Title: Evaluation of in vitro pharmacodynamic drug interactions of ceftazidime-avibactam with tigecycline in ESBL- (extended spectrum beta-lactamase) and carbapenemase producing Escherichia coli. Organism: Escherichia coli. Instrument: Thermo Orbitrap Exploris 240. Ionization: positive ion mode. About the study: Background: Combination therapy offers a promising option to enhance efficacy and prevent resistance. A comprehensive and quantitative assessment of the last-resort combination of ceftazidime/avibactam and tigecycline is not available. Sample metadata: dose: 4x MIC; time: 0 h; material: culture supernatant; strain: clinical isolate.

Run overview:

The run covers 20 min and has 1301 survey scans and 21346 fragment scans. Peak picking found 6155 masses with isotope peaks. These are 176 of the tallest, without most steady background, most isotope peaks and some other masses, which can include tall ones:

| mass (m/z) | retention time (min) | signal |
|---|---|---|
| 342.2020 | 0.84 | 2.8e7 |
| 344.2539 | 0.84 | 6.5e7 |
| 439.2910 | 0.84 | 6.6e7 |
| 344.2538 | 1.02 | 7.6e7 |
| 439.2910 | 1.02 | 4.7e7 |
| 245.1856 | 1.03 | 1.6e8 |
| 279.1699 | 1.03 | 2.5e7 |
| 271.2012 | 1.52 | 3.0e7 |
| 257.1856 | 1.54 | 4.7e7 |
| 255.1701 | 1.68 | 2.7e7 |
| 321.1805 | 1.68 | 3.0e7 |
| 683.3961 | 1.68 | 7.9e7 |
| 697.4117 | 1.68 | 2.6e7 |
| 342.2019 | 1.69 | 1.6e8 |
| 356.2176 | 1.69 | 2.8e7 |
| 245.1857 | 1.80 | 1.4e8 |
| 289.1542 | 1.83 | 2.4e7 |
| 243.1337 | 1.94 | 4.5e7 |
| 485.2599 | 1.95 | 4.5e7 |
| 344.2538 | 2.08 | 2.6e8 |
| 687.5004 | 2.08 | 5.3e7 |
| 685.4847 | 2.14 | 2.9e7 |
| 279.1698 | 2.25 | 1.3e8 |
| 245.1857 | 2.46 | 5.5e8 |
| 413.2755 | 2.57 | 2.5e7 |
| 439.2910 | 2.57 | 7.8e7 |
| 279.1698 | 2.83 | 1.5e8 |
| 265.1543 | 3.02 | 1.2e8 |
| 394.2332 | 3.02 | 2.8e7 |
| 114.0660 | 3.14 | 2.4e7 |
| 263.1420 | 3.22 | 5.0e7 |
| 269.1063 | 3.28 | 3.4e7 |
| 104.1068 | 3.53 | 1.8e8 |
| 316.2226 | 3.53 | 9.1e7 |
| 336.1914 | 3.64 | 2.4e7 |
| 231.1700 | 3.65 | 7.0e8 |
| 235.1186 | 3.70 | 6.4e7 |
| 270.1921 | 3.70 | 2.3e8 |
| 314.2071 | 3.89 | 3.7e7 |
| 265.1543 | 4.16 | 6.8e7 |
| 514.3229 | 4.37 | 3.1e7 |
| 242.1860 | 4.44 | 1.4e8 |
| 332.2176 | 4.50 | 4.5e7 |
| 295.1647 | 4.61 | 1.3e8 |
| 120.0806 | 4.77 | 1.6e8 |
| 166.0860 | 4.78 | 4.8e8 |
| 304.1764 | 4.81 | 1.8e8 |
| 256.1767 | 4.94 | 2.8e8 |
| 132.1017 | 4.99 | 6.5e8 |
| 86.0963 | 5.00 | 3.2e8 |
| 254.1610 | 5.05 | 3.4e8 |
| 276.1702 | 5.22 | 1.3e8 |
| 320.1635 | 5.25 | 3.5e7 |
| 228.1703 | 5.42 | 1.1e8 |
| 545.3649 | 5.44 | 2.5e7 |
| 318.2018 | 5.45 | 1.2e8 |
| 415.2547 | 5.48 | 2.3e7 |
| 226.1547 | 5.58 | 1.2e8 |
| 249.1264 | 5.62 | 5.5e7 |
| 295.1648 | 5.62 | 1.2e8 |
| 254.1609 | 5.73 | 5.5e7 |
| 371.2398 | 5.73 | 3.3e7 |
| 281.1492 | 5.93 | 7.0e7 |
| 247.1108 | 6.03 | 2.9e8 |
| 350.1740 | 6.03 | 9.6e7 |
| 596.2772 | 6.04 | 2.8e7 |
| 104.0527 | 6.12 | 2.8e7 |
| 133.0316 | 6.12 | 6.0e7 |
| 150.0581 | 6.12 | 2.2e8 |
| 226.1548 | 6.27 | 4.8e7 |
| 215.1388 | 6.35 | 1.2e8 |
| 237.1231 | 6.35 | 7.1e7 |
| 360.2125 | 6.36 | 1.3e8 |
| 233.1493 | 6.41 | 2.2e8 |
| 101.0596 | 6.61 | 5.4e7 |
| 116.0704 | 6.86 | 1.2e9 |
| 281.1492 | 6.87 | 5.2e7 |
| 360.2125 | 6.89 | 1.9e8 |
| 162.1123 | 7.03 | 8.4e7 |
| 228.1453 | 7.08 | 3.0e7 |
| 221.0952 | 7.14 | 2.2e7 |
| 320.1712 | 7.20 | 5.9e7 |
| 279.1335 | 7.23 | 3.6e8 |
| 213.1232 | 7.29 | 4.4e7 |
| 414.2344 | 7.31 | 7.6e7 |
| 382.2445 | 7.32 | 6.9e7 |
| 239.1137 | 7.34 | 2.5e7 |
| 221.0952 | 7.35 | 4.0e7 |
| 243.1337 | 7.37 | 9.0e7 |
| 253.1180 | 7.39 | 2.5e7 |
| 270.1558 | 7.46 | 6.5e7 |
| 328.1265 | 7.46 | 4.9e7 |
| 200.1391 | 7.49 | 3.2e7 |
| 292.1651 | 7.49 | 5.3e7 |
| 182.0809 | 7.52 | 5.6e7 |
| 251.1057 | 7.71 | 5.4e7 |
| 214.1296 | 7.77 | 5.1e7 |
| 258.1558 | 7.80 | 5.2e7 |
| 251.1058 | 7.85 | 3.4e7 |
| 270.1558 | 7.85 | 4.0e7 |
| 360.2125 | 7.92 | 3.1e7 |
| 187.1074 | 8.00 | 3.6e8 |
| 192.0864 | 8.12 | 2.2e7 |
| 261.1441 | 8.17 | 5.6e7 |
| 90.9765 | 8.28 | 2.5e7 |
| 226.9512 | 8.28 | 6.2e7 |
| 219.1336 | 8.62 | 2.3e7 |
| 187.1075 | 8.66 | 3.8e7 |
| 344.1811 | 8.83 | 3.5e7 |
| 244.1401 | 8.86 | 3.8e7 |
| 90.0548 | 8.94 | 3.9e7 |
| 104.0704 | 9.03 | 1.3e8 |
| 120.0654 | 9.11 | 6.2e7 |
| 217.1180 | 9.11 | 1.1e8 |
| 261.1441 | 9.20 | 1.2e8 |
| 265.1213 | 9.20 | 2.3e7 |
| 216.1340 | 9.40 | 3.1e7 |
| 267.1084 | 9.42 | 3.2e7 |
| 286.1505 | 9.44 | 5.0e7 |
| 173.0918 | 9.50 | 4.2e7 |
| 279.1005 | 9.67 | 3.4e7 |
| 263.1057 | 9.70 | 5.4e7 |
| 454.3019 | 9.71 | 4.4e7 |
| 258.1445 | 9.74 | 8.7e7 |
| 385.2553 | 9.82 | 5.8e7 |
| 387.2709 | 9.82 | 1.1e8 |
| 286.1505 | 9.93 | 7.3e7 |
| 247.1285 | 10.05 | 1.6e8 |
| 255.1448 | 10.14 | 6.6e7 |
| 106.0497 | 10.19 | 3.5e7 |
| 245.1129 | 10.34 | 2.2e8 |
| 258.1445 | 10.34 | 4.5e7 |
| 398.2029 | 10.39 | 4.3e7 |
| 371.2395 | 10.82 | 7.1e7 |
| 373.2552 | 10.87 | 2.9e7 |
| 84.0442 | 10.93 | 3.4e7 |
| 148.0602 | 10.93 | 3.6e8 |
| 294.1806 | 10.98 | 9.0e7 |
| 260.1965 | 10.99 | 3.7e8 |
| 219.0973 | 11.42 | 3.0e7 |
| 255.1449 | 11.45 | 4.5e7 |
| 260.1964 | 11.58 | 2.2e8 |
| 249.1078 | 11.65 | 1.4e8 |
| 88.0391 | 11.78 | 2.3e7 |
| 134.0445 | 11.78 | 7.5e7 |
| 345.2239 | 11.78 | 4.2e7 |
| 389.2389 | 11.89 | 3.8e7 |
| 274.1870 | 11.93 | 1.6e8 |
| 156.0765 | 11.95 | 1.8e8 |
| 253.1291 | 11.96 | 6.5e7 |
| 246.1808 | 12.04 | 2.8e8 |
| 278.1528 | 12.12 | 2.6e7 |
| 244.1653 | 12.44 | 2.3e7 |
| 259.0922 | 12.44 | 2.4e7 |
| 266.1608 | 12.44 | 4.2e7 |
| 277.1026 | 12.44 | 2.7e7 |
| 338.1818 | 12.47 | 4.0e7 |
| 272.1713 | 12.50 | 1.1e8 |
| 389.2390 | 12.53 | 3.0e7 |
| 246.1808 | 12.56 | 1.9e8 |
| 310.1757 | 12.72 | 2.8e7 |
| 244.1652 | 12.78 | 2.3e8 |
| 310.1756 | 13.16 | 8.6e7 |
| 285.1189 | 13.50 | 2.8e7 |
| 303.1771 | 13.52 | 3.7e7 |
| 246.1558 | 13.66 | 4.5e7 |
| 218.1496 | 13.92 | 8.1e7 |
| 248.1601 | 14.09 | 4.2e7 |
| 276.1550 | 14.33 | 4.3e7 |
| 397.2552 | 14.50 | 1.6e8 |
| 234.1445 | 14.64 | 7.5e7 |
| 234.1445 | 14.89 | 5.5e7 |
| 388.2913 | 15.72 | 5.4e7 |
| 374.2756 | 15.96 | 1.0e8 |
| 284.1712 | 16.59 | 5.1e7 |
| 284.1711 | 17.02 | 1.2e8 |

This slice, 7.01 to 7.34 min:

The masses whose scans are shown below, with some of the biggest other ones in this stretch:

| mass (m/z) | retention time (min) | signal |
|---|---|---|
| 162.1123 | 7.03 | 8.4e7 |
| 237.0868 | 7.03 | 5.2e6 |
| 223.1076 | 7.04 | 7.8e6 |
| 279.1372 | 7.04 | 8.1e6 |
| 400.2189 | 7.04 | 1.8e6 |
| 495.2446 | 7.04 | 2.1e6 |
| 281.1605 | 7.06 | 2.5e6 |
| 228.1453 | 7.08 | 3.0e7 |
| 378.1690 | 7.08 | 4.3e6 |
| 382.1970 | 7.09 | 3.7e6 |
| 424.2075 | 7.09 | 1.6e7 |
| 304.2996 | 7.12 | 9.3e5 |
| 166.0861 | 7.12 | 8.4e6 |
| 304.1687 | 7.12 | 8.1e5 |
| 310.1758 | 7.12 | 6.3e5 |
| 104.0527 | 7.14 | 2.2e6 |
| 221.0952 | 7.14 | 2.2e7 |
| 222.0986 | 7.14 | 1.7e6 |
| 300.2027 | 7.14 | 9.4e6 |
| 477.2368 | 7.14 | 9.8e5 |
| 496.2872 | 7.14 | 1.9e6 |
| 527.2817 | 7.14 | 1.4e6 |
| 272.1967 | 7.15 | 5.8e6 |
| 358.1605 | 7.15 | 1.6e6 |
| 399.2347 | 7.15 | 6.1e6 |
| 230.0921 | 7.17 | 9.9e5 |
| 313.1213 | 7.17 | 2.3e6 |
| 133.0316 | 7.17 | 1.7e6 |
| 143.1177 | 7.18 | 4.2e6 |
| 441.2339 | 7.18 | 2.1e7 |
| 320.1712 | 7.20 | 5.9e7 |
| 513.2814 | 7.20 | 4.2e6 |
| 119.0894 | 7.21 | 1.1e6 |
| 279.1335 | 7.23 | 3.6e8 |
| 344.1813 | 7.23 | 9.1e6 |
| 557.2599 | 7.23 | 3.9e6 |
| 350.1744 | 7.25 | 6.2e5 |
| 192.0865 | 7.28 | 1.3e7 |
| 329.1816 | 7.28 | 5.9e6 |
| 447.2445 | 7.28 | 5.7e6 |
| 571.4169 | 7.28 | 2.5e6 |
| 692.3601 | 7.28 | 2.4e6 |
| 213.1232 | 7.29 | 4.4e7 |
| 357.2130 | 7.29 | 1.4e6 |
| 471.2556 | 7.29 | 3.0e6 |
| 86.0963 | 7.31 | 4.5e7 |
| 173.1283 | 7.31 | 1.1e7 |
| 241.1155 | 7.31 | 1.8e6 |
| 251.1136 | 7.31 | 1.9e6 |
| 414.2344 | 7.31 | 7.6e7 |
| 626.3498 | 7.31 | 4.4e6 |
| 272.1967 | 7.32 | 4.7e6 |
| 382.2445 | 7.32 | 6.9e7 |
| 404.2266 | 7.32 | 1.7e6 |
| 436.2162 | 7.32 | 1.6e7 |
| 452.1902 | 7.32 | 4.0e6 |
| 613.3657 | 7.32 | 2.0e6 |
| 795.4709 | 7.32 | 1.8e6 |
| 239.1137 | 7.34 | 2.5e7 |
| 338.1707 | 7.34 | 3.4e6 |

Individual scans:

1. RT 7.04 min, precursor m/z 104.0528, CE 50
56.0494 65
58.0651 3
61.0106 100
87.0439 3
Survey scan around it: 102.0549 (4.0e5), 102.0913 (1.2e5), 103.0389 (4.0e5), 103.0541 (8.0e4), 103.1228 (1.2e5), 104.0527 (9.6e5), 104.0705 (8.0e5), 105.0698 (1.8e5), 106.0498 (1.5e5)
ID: Ion C4H10NS+, likely [M+H]+ of C4H9NS; structure open. Estimated probability 0.94.
Peak formulas, by exact mass: 61.0106: C2H5S+ | 56.0494: C3H6N+
Structure candidates for C4H9NS [M+H]+, most likely first: CSCCC=N (in silico) (0.17) | 1-(methylsulfanylmethyl)aziridine, CSCN1CC1 (0.10) | N-(methylsulfanylmethyl)ethenamine, C=CNCSC (0.05) | something else (0.68)

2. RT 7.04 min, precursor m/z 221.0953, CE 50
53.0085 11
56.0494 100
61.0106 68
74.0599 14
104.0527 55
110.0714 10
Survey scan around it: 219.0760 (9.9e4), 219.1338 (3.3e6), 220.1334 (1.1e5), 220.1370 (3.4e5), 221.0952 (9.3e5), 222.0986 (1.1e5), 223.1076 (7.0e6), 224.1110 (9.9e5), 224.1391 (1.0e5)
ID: Ion C8H17N2O3S+, likely [M+H]+ of C8H16N2O3S; structure open. Estimated probability 0.99. Likely class: Carboxylic acids and derivatives.
Peak formulas, by exact mass: 104.0527: C4H10NS+ | 74.0599: C3H8NO+ | 61.0106: C2H5S+ | 56.0494: C3H6N+
Structure candidates for C8H16N2O3S [M+H]+, most likely first: H-Met-Ala-OH, CSCCC(N)C(=O)NC(C)C(=O)O (0.43) | Alanyl-methionine, CSCCC(NC(=O)C(C)N)C(=O)O (0.21) | something else (0.36)

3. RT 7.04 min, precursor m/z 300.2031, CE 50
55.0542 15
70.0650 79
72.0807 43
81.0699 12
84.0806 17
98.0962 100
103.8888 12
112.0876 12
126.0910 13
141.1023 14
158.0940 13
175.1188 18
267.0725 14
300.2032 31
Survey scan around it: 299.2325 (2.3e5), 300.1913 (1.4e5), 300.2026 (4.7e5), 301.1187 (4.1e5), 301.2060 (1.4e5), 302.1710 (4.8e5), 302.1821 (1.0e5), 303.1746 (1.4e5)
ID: Ion C13H26N5O3+, likely [M+H]+ of C13H25N5O3; structure open. Estimated probability 0.83. Likely class: Carboxylic acids and derivatives.
Peak formulas, by exact mass: 300.2032: C13H26N5O3+ precursor | 175.1188: C6H15N4O2+ | 141.1023: C7H13N2O+ | 126.0910: C7H12NO+ | 112.0876: C5H10N3+ | 98.0962: C6H12N+ | 84.0806: C5H10N+ | 81.0699: C6H9+ | 72.0807: C4H10N+ | 70.0650: C4H8N+ | 55.0542: C4H7+

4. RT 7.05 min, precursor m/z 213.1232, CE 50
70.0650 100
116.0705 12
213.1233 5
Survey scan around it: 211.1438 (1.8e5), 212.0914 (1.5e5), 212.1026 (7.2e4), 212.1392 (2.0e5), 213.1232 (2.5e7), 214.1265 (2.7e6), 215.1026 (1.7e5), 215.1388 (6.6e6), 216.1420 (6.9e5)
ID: Composition C10H17N2O3+; not identified further. Estimated probability 1.00. Likely class: Carboxylic acids and derivatives. Possibly formed in the source.
Peak formulas, by exact mass: 213.1233: C10H17N2O3+ precursor | 116.0705: C5H10NO2+ | 70.0650: C4H8N+

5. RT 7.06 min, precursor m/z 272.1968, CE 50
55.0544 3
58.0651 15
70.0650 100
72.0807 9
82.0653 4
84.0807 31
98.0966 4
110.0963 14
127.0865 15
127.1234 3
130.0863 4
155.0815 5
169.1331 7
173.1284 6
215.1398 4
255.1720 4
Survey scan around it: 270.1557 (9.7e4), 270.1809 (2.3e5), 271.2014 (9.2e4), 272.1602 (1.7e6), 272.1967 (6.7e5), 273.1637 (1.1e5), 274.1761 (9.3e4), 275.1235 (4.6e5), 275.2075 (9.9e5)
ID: Ion C13H26N3O3+, likely [M+H]+ of C13H25N3O3; structure open. Estimated probability 0.91. Likely class: Carboxylic acids and derivatives.
Peak formulas, by exact mass: 173.1284: C8H17N2O2+ | 169.1331: C9H17N2O+ | 155.0815: C7H11N2O2+ | 127.0865: C6H11N2O+ | 110.0963: C7H12N+ | 98.0966: C6H12N+ | 84.0807: C5H10N+ | 72.0807: C4H10N+ | 70.0650: C4H8N+ | 58.0651: C3H8N+

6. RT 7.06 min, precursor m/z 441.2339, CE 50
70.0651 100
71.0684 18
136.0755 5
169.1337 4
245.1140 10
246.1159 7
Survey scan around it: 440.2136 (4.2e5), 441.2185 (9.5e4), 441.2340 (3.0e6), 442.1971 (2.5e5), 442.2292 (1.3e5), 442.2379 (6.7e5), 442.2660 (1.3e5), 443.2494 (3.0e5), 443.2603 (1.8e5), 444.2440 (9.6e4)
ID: Ion C20H33N4O7+, likely [M+H]+ of C20H32N4O7; structure open. Estimated probability 0.97. Likely class: Polypeptides.
Peak formulas, by exact mass: 169.1337: C9H17N2O+ | 136.0755: C8H10NO+ | 70.0651: C4H8N+
Structure candidates for C20H32N4O7 [M+H]+, most likely first: CC(C)C(NC(=O)C1CCCN1)C(=O)N1CCCC1C(=O)NC(CCC(=O)O)C(=O)O (in silico) (0.16) | CC(C)C(N)C(=O)N1CCCC1C(=O)N1CCCC1C(=O)NC(CCC(=O)O)C(=O)O (in silico) (0.03) | something else (0.81)

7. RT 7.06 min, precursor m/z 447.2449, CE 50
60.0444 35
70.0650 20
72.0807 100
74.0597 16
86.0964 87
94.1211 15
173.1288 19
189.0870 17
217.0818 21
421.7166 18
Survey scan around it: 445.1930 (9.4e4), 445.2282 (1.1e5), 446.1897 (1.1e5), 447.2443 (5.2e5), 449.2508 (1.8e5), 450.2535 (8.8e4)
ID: Ion C19H35N4O8+, likely [M+H]+ of C19H34N4O8; structure open. Estimated probability 0.96.
Peak formulas, by exact mass: 217.0818: C8H13N2O5+ | 189.0870: C7H13N2O4+ | 173.1288: C8H17N2O2+ | 86.0964: C5H12N+ | 74.0597: C3H8NO+ | 72.0807: C4H10N+ | 70.0650: C4H8N+ | 60.0444: C2H6NO+

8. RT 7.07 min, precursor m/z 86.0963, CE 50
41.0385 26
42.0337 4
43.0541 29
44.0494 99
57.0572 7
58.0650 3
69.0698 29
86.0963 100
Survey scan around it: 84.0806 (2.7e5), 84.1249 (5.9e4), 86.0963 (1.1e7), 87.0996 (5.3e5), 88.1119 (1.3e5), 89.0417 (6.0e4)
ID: Composition C5H12N+; not identified further. Possibly formed in the source. Estimated probability 1.00.
Peak formulas, by exact mass: 86.0963: C5H12N+ precursor | 69.0698: C5H9+ | 44.0494: C2H6N+ | 43.0541: C3H7+ | 41.0385: C3H5+

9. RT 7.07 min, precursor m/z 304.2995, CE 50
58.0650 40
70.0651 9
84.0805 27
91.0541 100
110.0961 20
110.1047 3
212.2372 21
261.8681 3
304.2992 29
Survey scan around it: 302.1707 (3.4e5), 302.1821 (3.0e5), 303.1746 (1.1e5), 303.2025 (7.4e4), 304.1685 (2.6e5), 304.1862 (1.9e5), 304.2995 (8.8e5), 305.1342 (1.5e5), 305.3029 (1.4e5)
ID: Composition C21H38N+; not identified further. Estimated probability 1.00. Likely class: Benzene and substituted derivatives.
Peak formulas, by exact mass: 304.2992: C21H38N+ precursor | 212.2372: C14H30N+ | 110.0961: C7H12N+ | 91.0541: C7H7+ | 84.0805: C5H10N+ | 70.0651: C4H8N+ | 58.0650: C3H8N+

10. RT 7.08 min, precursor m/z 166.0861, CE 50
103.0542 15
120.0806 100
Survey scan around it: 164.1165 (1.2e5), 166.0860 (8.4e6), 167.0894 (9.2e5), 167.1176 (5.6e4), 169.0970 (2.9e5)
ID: Phenylalanine, C9H11NO2, [M+H]+, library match (level 2). SMILES NC(Cc1ccccc1)C(=O)O. Class: Carboxylic acids and derivatives.
Peak formulas, by exact mass: 120.0806: C8H10N+ | 103.0542: C8H7+

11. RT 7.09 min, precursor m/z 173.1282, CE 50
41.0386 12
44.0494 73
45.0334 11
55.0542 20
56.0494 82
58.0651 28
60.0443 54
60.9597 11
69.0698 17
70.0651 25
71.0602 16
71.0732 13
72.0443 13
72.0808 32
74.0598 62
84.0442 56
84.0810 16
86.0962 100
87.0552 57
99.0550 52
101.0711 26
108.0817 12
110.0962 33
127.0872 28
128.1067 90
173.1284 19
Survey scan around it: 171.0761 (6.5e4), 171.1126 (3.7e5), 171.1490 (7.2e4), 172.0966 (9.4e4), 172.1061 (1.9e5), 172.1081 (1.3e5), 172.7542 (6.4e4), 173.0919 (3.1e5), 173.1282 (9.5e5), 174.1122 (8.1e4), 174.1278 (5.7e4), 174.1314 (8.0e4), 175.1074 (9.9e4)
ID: Composition C8H17N2O2+; not identified further. Estimated probability 0.99.
Peak formulas, by exact mass: 173.1284: C8H17N2O2+ precursor | 128.1067: C7H14NO+ | 127.0872: C6H11N2O+ | 110.0962: C7H12N+ | 101.0711: C4H9N2O+ | 99.0550: C4H7N2O+ | 87.0552: C3H7N2O+ | 86.0962: C5H12N+ | 84.0810: C5H10N+ | 84.0442: C4H6NO+ | 74.0598: C3H8NO+ | 72.0808: C4H10N+ | 72.0443: C3H6NO+ | 71.0602: C3H7N2+ | 70.0651: C4H8N+ | 69.0698: C5H9+ | 60.0443: C2H6NO+ | 58.0651: C3H8N+ | 56.0494: C3H6N+ | 55.0542: C4H7+ | 45.0334: C2H5O+ | 44.0494: C2H6N+ | 41.0386: C3H5+

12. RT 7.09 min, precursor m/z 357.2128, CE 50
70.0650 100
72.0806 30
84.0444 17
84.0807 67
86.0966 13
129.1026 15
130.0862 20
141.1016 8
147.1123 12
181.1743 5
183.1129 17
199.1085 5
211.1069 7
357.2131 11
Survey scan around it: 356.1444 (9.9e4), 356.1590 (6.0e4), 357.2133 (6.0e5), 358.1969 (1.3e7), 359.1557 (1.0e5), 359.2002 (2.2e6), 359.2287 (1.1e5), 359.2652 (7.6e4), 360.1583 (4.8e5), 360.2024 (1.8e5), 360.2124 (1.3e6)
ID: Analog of PyroGlu-Pro-Lys (NCCCCC(NC(=O)C1CCCN1C(=O)C1CCC(=O)N1)C(=O)O); mass difference +2.0157, +H2. So [M+H]+ of C16H28N4O5. Most simply two more hydrogens (a reduced form), position undetermined. Treat the relationship as a lead only.
Peak formulas, by exact mass: 357.2131: C16H29N4O5+ precursor | 211.1069: C10H15N2O3+ | 183.1129: C9H15N2O2+ | 147.1123: C6H15N2O2+ | 130.0862: C6H12NO2+ | 129.1026: C6H13N2O+ | 86.0966: C5H12N+ | 84.0807: C5H10N+ | 84.0444: C4H6NO+ | 72.0806: C4H10N+ | 70.0650: C4H8N+

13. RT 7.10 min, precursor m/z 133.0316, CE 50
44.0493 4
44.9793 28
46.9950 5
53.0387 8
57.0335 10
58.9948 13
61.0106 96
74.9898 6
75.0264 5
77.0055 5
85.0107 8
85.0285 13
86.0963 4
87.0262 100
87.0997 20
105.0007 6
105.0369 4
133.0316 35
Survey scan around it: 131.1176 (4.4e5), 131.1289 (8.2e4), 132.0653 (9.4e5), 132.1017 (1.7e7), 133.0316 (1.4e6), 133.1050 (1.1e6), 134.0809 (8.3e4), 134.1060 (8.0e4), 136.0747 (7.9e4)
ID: Ion C5H9O2S+, likely [M+H]+ of C5H8O2S; structure open. Estimated probability 0.91.
Peak formulas, by exact mass: 133.0316: C5H9O2S+ precursor | 105.0007: C3H5O2S+ | 87.0262: C4H7S+ | 85.0285: C4H5O2+ | 85.0107: C4H5S+ | 77.0055: C2H5OS+ | 75.0264: C3H7S+ | 74.9898: C2H3OS+ | 61.0106: C2H5S+ | 58.9948: C2H3S+ | 57.0335: C3H5O+ | 53.0387: C4H5+ | 46.9950: CH3S+ | 44.9793: CHS+
Structure candidates for C5H8O2S [M+H]+, most likely first: 3-methylsulfanyloxolan-2-one, CSC1CCOC1=O (0.42) | something else (0.58)

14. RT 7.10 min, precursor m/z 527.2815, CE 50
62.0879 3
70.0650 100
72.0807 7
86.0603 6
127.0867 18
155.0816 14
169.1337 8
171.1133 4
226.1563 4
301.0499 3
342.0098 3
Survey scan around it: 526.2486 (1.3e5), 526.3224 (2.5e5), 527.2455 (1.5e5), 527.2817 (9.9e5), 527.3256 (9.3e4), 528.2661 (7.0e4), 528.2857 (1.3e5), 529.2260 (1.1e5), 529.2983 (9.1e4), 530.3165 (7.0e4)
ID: Best ion formula, uncertain: C23H39N6O8+. Estimated probability 0.70. Likely class: Polypeptides.
Peak formulas, by exact mass: 169.1337: C9H17N2O+ | 155.0816: C7H11N2O2+ | 127.0867: C6H11N2O+ | 86.0603: C4H8NO+ | 72.0807: C4H10N+ | 70.0650: C4H8N+

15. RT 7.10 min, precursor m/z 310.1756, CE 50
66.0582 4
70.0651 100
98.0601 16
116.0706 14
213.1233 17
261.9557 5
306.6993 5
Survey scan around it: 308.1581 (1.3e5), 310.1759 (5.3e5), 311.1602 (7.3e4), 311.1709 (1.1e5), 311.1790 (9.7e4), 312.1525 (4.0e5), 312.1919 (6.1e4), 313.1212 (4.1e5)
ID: [M+H]+ of C15H23N3O4; probably Pro-Pro-Pro, O=C(O)C1CCCN1C(=O)C1CCCN1C(=O)C1CCCN1 or a near isomer. Estimated probability 0.78. Likely class: Polypeptides.
Peak formulas, by exact mass: 213.1233: C10H17N2O3+ | 116.0706: C5H10NO2+ | 98.0601: C5H8NO+ | 70.0651: C4H8N+

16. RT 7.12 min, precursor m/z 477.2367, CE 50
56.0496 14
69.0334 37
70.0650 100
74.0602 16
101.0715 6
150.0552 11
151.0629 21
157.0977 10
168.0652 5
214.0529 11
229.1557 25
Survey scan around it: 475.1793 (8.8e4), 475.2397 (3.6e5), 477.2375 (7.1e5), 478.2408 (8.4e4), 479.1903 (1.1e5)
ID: Composition C20H37N4O7S+; not identified further. Estimated probability 0.95. Likely class: Polypeptides. This scan alone may not settle the call.
Peak formulas, by exact mass: 214.0529: C9H12NO3S+ | 168.0652: C8H10NO3+ | 157.0977: C7H13N2O2+ | 151.0629: C8H9NO2+• | 150.0552: C8H8NO2+ | 101.0715: C4H9N2O+ | 74.0602: C3H8NO+ | 70.0650: C4H8N+ | 69.0334: C4H5O+ | 56.0496: C3H6N+

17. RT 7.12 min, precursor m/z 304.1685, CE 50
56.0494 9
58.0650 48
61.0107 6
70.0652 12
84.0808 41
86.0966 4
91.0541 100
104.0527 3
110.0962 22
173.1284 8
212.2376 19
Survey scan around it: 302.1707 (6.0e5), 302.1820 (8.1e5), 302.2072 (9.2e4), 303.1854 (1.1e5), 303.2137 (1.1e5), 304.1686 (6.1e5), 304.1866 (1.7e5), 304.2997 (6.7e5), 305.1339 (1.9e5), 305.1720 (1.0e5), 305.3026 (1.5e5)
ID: Best ion formula, uncertain: C13H24N3O5+. What was isolated is the M+2 isotope of that ion. Estimated probability 0.77. The spectrum may be mixed.

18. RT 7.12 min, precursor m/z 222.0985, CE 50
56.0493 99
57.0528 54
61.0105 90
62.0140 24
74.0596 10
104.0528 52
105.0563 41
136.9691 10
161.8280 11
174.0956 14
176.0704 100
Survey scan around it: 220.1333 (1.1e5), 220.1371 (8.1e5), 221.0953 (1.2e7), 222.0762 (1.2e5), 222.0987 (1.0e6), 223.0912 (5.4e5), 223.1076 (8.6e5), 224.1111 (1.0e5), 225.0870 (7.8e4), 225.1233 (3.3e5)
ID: Ion C8H17N2O3S+, likely [M+H]+ of C8H16N2O3S; structure open. Estimated probability 0.93. Likely class: Carboxylic acids and derivatives. What was isolated is the M+1 isotope of that ion.

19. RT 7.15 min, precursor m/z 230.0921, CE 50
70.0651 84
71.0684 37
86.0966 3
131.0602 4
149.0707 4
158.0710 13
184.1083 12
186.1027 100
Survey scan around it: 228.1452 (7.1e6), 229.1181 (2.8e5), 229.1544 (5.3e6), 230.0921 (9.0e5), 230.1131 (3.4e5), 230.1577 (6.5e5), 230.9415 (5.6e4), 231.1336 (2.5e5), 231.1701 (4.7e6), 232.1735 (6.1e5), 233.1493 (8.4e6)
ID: Best ion formula, uncertain: C12H12N3O2+. Estimated probability 0.55. The spectrum may be mixed.
Peak formulas, by exact mass: 186.1027: C11H12N3+ | 158.0710: C9H8N3+ | 131.0602: C8H7N2+ | 70.0651: C4H8N+

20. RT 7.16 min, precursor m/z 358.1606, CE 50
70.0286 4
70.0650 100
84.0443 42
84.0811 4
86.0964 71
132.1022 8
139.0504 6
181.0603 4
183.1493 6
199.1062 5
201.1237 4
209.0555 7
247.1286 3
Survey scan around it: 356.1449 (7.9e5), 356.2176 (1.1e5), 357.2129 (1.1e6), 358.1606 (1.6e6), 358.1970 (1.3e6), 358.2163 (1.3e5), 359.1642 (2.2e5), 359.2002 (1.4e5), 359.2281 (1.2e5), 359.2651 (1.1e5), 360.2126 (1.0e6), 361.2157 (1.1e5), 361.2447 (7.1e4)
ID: Ion C15H24N3O7+, likely [M+H]+ of C15H23N3O7; structure open. This scan alone may not settle the call. Estimated probability 0.74.
Peak formulas, by exact mass: 209.0555: C9H9N2O4+ | 183.1493: C10H19N2O+ | 181.0603: C8H9N2O3+ | 139.0504: C6H7N2O2+ | 132.1022: C6H14NO2+ | 86.0964: C5H12N+ | 84.0443: C4H6NO+ | 70.0650: C4H8N+

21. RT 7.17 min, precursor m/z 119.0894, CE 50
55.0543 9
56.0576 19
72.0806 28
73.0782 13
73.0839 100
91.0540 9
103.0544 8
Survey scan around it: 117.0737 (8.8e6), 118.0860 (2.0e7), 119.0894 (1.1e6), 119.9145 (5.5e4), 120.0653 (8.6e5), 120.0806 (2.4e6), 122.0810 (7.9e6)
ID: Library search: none. Formula: undetermined. Neutral losses: CH2O2 to 73.0839.

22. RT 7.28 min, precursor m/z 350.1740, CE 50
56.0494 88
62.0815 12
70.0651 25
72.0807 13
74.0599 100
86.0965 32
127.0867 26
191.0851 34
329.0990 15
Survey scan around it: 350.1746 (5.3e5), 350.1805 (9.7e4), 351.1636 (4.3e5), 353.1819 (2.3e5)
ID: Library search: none. Tentative formulas, best first: C14H28N3O5S+ 0.68; C22H24NO3+ 0.30. If right, neutral C14H27N3O5S, [M+H]+. Assuming C14H28N3O5S+: fragments: 191.0851 C7H15N2O2S+, 127.0867 C6H11N2O+, 86.0965 C5H12N+, 74.0599 C3H8NO+, 72.0807 C4H10N+, 70.0651 C4H8N+, 56.0494 C3H6N+.

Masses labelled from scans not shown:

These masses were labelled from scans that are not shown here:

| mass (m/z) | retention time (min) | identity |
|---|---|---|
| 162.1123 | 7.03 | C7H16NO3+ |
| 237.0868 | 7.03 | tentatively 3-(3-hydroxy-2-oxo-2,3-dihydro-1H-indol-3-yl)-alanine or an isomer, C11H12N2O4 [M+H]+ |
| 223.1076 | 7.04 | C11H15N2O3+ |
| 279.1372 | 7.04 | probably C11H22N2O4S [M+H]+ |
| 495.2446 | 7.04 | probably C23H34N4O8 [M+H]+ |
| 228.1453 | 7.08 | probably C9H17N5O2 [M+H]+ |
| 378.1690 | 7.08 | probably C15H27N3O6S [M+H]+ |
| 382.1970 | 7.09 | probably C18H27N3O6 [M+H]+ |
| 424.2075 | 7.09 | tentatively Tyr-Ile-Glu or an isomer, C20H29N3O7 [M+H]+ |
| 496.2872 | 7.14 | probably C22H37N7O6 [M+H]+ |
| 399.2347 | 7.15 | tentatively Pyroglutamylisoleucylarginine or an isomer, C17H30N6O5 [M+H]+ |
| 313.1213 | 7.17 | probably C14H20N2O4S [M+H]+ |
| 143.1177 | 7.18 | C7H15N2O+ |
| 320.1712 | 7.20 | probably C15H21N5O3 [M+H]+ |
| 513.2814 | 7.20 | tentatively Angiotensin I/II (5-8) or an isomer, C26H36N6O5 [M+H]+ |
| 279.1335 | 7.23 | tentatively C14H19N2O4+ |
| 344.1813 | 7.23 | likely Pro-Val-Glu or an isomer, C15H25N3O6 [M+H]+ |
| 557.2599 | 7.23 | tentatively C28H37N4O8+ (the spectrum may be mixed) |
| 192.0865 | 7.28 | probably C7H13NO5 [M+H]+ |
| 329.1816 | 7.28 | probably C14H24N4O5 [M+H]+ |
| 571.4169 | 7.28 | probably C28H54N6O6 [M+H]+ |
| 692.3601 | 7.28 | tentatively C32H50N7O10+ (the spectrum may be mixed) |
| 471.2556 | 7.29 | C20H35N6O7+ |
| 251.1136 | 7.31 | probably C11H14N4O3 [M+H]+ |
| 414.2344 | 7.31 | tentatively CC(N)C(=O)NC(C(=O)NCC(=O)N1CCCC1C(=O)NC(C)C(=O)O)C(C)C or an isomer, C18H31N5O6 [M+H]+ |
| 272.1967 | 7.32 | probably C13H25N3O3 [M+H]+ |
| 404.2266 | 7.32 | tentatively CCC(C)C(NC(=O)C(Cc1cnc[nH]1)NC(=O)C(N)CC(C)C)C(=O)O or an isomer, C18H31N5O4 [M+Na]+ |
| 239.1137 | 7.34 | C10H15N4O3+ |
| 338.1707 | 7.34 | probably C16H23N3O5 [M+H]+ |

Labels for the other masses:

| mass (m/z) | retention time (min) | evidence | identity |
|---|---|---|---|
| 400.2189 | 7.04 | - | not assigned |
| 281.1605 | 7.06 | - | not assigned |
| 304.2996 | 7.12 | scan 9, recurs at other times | C21H38N+ (perhaps background, or a peak's tail) |
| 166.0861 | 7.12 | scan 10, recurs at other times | putatively Phenylalanine, C9H11NO2 [M+H]+ (perhaps background, or a peak's tail) |
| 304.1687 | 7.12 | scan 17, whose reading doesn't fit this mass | not assigned |
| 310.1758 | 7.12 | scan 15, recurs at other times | likely Pro-Pro-Pro or an isomer, C15H23N3O4 [M+H]+ (perhaps background, or a peak's tail) |
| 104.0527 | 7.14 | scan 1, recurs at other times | probably C4H9NS [M+H]+ (perhaps background, or a peak's tail) |
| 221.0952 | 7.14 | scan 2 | probably C8H16N2O3S [M+H]+ |
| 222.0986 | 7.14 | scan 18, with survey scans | probably an isotope peak of 221.0952 |
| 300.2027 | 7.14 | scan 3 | probably C13H25N5O3 [M+H]+ |
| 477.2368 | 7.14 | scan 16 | probably C20H37N4O7S+ |
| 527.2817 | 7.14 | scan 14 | tentatively C23H39N6O8+ |
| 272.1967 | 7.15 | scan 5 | probably C13H25N3O3 [M+H]+ |
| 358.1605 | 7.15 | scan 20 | probably C15H23N3O7 [M+H]+ |
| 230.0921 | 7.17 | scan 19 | tentatively C12H12N3O2+ (the spectrum may be mixed) |
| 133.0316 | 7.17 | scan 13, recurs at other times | probably C5H8O2S [M+H]+ (perhaps background, or a peak's tail) |
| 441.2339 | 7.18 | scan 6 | probably C20H32N4O7 [M+H]+ |
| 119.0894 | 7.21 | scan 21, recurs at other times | not assigned (perhaps background, or a peak's tail) |
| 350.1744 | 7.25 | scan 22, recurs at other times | not assigned (perhaps background, or a peak's tail) |
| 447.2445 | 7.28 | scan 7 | probably C19H34N4O8 [M+H]+ |
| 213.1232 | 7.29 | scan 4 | C10H17N2O3+ |
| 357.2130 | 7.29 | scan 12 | probably C16H28N4O5 [M+H]+ |
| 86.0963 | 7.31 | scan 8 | C5H12N+ |
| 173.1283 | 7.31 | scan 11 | C8H17N2O2+ |
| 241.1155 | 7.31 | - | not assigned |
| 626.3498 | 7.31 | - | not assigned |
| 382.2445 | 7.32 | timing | probably [M+H]+ of the molecule that gives 404.2266 (C18H31N5O4) |
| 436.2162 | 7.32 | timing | probably [M+Na]+ of the molecule that gives 414.2344 (C18H31N5O6) |
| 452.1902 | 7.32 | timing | probably [M+K]+ of the molecule that gives 414.2344 (C18H31N5O6) |
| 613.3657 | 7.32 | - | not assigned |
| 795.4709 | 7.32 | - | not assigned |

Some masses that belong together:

- At 7.31 min, 3 masses probably come from one molecule, tentatively CC(N)C(=O)NC(C(=O)NCC(=O)N1CCCC1C(=O)NC(C)C(=O)O)C(C)C or an isomer (C18H31N5O6): 414.2344 [M+H]+, 436.2162 [M+Na]+ and 452.1902 [M+K]+.
- At 7.32 min, 2 masses probably come from one molecule, tentatively CCC(C)C(NC(=O)C(Cc1cnc[nH]1)NC(=O)C(N)CC(C)C)C(=O)O or an isomer (C18H31N5O4): 404.2266 [M+Na]+ and 382.2445 [M+H]+.